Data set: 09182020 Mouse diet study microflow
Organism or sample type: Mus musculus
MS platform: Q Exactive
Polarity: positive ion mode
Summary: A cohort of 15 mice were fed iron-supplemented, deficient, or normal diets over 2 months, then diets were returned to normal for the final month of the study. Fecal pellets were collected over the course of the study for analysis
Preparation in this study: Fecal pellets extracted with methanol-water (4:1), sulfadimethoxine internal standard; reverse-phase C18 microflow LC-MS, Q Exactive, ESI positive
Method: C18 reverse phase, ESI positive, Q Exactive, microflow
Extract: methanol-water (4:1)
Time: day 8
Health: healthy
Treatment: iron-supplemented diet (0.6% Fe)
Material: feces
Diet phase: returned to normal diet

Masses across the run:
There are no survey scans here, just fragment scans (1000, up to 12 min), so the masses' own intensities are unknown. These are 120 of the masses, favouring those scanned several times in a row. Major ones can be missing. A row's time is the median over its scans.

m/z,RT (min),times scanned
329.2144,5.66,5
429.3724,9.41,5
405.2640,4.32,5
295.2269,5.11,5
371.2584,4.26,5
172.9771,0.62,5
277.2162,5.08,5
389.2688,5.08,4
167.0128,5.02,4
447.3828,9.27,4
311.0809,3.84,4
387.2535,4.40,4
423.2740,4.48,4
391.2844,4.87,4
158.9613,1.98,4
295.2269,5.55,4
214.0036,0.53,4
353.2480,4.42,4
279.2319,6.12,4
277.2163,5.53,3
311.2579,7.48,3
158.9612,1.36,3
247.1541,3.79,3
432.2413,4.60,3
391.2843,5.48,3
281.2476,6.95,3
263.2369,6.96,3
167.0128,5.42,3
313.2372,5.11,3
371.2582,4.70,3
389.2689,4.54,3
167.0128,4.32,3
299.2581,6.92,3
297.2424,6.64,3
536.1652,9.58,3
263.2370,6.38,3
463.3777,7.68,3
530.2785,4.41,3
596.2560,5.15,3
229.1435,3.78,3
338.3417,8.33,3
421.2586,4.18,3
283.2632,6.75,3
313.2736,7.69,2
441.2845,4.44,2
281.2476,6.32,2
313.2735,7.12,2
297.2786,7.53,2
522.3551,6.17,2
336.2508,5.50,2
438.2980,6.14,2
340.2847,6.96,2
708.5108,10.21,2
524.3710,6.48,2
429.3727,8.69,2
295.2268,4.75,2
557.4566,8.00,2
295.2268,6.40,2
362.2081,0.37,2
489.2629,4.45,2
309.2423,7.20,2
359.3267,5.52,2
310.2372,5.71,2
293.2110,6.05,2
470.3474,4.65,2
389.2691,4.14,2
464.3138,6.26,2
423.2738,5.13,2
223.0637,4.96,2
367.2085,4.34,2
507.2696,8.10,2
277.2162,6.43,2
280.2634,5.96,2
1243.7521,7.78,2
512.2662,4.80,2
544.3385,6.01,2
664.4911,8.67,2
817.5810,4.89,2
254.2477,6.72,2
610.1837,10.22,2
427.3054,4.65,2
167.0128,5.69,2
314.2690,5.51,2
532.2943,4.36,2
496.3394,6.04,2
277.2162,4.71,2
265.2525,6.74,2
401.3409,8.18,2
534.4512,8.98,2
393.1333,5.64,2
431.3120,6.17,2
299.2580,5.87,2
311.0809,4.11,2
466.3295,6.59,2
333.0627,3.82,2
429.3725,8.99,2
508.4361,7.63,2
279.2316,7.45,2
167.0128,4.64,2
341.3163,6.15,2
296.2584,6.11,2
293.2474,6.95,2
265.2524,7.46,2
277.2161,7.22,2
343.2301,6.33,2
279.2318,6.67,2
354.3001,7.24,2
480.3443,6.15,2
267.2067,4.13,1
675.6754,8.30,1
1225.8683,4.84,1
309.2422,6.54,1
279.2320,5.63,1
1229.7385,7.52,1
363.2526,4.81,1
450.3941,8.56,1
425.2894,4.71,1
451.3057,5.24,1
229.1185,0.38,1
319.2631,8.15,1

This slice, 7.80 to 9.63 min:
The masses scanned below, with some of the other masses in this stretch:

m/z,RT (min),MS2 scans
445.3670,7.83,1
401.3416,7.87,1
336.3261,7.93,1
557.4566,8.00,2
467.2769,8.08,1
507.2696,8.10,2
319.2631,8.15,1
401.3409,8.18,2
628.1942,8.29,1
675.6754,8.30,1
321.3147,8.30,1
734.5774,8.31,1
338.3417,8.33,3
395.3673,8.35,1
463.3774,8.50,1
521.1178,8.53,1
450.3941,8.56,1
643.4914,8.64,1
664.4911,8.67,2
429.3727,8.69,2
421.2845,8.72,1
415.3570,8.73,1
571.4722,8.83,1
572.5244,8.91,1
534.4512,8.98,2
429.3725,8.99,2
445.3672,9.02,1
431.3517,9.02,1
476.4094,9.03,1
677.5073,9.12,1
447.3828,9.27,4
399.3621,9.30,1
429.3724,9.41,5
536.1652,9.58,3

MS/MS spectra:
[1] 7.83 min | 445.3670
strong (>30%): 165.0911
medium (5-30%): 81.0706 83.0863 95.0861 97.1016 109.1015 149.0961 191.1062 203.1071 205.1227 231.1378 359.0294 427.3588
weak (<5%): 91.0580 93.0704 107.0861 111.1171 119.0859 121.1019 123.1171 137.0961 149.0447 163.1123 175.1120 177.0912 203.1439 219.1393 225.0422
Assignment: The ion is C29H49O3+.
Peak assignments:
  427.3588: C29H47O2+ (loss of H2O)
  231.1378: C15H19O2+
  205.1227: C13H17O2+
  203.1071: C13H15O2+
  177.0912: C11H13O2+
  165.0911: C10H13O2+
  149.0961: C10H13O+
  123.1171: C9H15+
  111.1171: C8H15+
  109.1015: C8H13+
  97.1016: C7H13+
  95.0861: C7H11+
  83.0863: C6H11+
  81.0706: C6H9+

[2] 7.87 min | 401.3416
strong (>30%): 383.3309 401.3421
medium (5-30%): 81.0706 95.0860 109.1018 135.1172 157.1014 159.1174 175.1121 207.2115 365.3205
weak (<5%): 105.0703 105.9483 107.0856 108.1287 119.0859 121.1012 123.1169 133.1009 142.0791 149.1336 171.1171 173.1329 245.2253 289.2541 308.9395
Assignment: The ion is C27H45O2+. Class: Steroids and steroid derivatives.
Peak assignments:
  401.3421: precursor
  383.3309: C27H43O+ (loss of H2O)
  365.3205: C27H41+ (loss of 2 H2O)
  289.2541: C20H33O+ (loss of C7H12O)
  207.2115: C15H27+ (loss of C12H18O2)
  175.1121: C12H15O+
  173.1329: C13H17+
  171.1171: C13H15+
  159.1174: C12H15+
  157.1014: C12H13+
  149.1336: C11H17+
  135.1172: C10H15+
  133.1009: C10H13+
  123.1169: C9H15+
  119.0859: C9H11+
  109.1018: C8H13+
  107.0856: C8H11+
  105.0703: C8H9+
  95.0860: C7H11+
  81.0706: C6H9+

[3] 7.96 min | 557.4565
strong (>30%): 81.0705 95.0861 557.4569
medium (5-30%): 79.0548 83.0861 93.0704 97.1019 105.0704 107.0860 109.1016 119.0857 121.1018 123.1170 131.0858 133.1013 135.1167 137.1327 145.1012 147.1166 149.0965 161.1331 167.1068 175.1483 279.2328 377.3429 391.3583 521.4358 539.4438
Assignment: The ion is C36H61O4+.
Peak assignments:
  557.4569: precursor
  521.4358: C36H57O2+ (loss of 2 H2O)
  391.3583: C26H47O2+ (loss of C10H14O2)
  377.3429: C25H45O2+ (loss of C11H16O2)
  279.2328: C18H31O2+
  175.1483: C13H19+
  167.1068: C10H15O2+
  161.1331: C12H17+
  149.0965: C10H13O+
  147.1166: C11H15+
  145.1012: C11H13+
  137.1327: C10H17+
  135.1167: C10H15+
  133.1013: C10H13+
  131.0858: C10H11+
  123.1170: C9H15+
  119.0857: C9H11+
  109.1016: C8H13+
  107.0860: C8H11+
  105.0704: C8H9+
  97.1019: C7H13+
  95.0861: C7H11+
  93.0704: C7H9+
  83.0861: C6H11+
  81.0705: C6H9+
  79.0548: C6H7+

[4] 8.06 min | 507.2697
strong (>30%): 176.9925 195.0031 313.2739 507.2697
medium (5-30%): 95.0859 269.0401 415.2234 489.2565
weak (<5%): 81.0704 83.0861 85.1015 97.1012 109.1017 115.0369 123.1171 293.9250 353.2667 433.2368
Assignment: [M+Na]+ of LPG 16:0, C22H45O9P.
Peak assignments:
  507.2697: precursor
  433.2368: C21H38O7P+
  415.2234: C19H37NaO6P+ (loss of C3H8O3)
  353.2667: C19H38NaO4+ (loss of C3H7O5P)
  313.2739: C19H37O3+ (loss of C3H8NaO6P)
  195.0031: C3H9NaO6P+
  176.9925: C3H7NaO5P+
  109.1017: C8H13+
  95.0859: C7H11+
  85.1015: C6H13+
  83.0861: C6H11+
  81.0704: C6H9+

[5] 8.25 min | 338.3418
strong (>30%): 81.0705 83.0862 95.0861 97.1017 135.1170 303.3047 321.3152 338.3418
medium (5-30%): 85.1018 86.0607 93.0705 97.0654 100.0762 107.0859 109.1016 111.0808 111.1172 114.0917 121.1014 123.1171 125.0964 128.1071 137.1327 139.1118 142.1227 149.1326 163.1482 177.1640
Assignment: The ion is C22H44NO+. Possibly formed in the source.
Peak assignments:
  338.3418: precursor
  321.3152: C22H41O+ (loss of NH3)
  303.3047: C22H39+ (loss of H2O + NH3)
  177.1640: C13H21+
  163.1482: C12H19+
  149.1326: C11H17+
  142.1227: C8H16NO+ (loss of C14H28)
  139.1118: C9H15O+ (loss of C13H29N)
  137.1327: C10H17+
  135.1170: C10H15+
  128.1071: C7H14NO+
  125.0964: C8H13O+
  123.1171: C9H15+
  114.0917: C6H12NO+
  111.1172: C8H15+
  111.0808: C7H11O+
  109.1016: C8H13+
  107.0859: C8H11+
  100.0762: C5H10NO+
  97.1017: C7H13+
  97.0654: C6H9O+
  95.0861: C7H11+
  93.0705: C7H9+
  86.0607: C4H8NO+
  85.1018: C6H13+
  83.0862: C6H11+
  81.0705: C6H9+

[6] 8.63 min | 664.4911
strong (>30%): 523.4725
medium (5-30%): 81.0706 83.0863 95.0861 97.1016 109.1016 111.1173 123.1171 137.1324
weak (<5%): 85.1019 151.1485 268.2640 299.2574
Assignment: PE 30:0, C35H70NO8P, [M+H]+; phosphatidylethanolamine by its class-specific fragments.
Peak assignments:
  523.4725: C33H63O4+ (loss of C2H8NO4P)
  268.2640: C17H34NO+
  137.1324: C10H17+
  123.1171: C9H15+
  111.1173: C8H15+
  109.1016: C8H13+
  97.1016: C7H13+
  95.0861: C7H11+
  83.0863: C6H11+
  81.0706: C6H9+

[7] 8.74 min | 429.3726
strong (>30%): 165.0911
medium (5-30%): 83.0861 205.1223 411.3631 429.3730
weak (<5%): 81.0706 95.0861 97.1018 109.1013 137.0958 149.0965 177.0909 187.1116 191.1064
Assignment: The ion is C29H49O2+. Class: Prenol lipids.
Peak assignments:
  429.3730: precursor
  411.3631: C29H47O+ (loss of H2O)
  205.1223: C13H17O2+
  165.0911: C10H13O2+
  95.0861: C7H11+
  83.0861: C6H11+

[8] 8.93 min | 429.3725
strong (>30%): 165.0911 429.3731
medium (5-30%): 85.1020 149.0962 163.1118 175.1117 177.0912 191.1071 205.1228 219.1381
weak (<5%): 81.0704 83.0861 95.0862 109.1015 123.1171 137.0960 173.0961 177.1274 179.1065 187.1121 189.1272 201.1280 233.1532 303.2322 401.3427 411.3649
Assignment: The ion is C29H49O2+. Class: Prenol lipids.
Peak assignments:
  429.3731: precursor
  219.1381: C14H19O2+
  205.1228: C13H17O2+
  191.1071: C12H15O2+
  177.0912: C11H13O2+
  175.1117: C12H15O+
  165.0911: C10H13O2+
  163.1118: C11H15O+
  149.0962: C10H13O+
  95.0862: C7H11+
  85.1020: C6H13+

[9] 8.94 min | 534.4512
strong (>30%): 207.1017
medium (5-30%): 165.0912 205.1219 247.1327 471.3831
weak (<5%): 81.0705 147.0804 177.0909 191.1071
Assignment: C33H60NO4+; most likely C33H56O4 as [M+NH4]+. No structure assigned. Class: Prenol lipids.
Peak assignments:
  247.1327: C15H19O3+
  207.1017: C12H15O3+
  205.1219: C13H17O2+
  165.0912: C10H13O2+

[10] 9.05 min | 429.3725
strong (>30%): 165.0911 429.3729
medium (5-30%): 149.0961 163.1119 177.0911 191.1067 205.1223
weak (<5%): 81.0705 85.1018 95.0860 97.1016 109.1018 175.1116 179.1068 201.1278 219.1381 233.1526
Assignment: The ion is C29H49O2+. Class: Prenol lipids.
Peak assignments:
  429.3729: precursor
  219.1381: C14H19O2+
  205.1223: C13H17O2+
  191.1067: C12H15O2+
  177.0911: C11H13O2+
  165.0911: C10H13O2+
  163.1119: C11H15O+
  149.0961: C10H13O+

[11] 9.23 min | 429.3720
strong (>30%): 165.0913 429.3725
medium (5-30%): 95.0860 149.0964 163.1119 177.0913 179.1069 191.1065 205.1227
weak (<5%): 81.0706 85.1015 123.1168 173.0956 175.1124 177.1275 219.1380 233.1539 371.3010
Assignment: The ion is C29H49O2+. Class: Prenol lipids.
Chance of each structure for C29H48O2 [M+H]+:
  Cc1c(C)c2c(c(C)c1O)CCC(C)(C=CCC(C)CCCC(C)CCCC(C)C)O2 26%
  other 74%
Peak assignments:
  429.3725: precursor
  233.1539: C15H21O2+ (loss of C14H28)
  219.1380: C14H19O2+
  205.1227: C13H17O2+
  191.1065: C12H15O2+
  179.1069: C11H15O2+
  177.1275: C12H17O+
  177.0913: C11H13O2+
  175.1124: C12H15O+
  173.0956: C12H13O+
  165.0913: C10H13O2+
  163.1119: C11H15O+
  149.0964: C10H13O+
  123.1168: C9H15+
  95.0860: C7H11+
  85.1015: C6H13+
  81.0706: C6H9+

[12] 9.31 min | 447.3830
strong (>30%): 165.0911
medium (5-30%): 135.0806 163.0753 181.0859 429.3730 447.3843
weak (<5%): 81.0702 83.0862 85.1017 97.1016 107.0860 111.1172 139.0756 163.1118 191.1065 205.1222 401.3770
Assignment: The ion is C29H51O3+.
Peak assignments:
  447.3843: precursor
  429.3730: C29H49O2+ (loss of H2O)
  181.0859: C10H13O3+
  165.0911: C10H13O2+
  163.0753: C10H11O2+
  135.0806: C9H11O+

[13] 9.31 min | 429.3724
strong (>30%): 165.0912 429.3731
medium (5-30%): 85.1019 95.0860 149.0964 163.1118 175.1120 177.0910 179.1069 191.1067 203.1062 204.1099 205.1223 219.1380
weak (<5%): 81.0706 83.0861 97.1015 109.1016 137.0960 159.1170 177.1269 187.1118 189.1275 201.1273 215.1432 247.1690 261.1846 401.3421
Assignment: The ion is C29H49O2+. Class: Prenol lipids.
Peak assignments:
  429.3731: precursor
  219.1380: C14H19O2+
  205.1223: C13H17O2+
  201.1273: C14H17O+
  191.1067: C12H15O2+
  179.1069: C11H15O2+
  177.0910: C11H13O2+
  175.1120: C12H15O+
  165.0912: C10H13O2+
  163.1118: C11H15O+
  149.0964: C10H13O+
  95.0860: C7H11+
  85.1019: C6H13+
  81.0706: C6H9+

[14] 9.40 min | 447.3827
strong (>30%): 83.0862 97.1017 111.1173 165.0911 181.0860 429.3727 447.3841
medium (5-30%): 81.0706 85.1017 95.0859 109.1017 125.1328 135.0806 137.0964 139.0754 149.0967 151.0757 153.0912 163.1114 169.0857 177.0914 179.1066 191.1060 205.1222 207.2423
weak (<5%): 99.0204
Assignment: The ion is C29H51O3+. Class: Prenol lipids.
Peak assignments:
  447.3841: precursor
  205.1222: C13H17O2+
  181.0860: C10H13O3+
  179.1066: C11H15O2+
  177.0914: C11H13O2+
  169.0857: C9H13O3+
  165.0911: C10H13O2+
  163.1114: C11H15O+
  153.0912: C9H13O2+
  151.0757: C9H11O2+
  149.0967: C10H13O+
  139.0754: C8H11O2+
  137.0964: C9H13O+
  135.0806: C9H11O+
  125.1328: C9H17+
  111.1173: C8H15+
  109.1017: C8H13+
  97.1017: C7H13+
  95.0859: C7H11+
  85.1017: C6H13+
  83.0862: C6H11+
  81.0706: C6H9+

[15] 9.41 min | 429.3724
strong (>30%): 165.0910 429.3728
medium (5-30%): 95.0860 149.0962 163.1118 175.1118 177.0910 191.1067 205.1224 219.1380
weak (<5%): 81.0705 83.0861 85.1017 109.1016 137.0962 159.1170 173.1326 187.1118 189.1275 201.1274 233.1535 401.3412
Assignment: The ion is C29H49O2+.
Peak assignments:
  429.3728: precursor
  219.1380: C14H19O2+
  205.1224: C13H17O2+
  191.1067: C12H15O2+
  177.0910: C11H13O2+
  175.1118: C12H15O+
  165.0910: C10H13O2+
  163.1118: C11H15O+
  149.0962: C10H13O+
  95.0860: C7H11+
  85.1017: C6H13+

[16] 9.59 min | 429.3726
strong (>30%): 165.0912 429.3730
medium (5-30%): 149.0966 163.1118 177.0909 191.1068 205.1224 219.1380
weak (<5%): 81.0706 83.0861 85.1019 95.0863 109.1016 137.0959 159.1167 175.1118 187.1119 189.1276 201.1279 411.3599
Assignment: The ion is C29H49O2+.
Peak assignments:
  429.3730: precursor
  219.1380: C14H19O2+
  205.1224: C13H17O2+
  191.1068: C12H15O2+
  177.0909: C11H13O2+
  175.1118: C12H15O+
  165.0912: C10H13O2+
  163.1118: C11H15O+
  149.0966: C10H13O+
  95.0863: C7H11+
  85.1019: C6H13+

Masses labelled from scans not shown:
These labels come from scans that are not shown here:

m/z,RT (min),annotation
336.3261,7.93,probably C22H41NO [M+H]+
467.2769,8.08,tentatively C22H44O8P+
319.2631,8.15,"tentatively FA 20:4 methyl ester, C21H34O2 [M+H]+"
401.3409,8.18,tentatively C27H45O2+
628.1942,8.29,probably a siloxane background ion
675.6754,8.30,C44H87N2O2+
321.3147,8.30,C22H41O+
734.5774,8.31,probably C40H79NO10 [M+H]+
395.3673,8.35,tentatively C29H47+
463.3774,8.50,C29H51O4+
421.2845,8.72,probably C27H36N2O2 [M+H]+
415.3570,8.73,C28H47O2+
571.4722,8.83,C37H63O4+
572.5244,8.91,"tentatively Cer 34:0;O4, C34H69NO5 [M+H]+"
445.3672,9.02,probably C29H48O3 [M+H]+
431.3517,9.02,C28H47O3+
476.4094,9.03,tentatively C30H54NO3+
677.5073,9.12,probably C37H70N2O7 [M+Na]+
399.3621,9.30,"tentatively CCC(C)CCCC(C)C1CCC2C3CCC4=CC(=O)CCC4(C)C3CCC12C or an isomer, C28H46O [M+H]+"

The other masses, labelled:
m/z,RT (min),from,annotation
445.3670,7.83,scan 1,C29H49O3+
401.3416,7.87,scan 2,C27H45O2+
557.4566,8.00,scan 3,C36H61O4+
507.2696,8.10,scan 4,"LPG 16:0, C22H45O9P [M+Na]+"
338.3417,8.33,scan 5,C22H44NO+
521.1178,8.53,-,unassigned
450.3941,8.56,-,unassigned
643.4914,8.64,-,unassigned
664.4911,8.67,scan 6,"PE 30:0, C35H70NO8P [M+H]+"
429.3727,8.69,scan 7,C29H49O2+
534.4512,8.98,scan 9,probably C33H56O4 [M+NH4]+
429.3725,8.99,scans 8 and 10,C29H49O2+
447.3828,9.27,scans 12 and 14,C29H51O3+
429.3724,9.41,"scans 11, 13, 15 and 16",C29H49O2+
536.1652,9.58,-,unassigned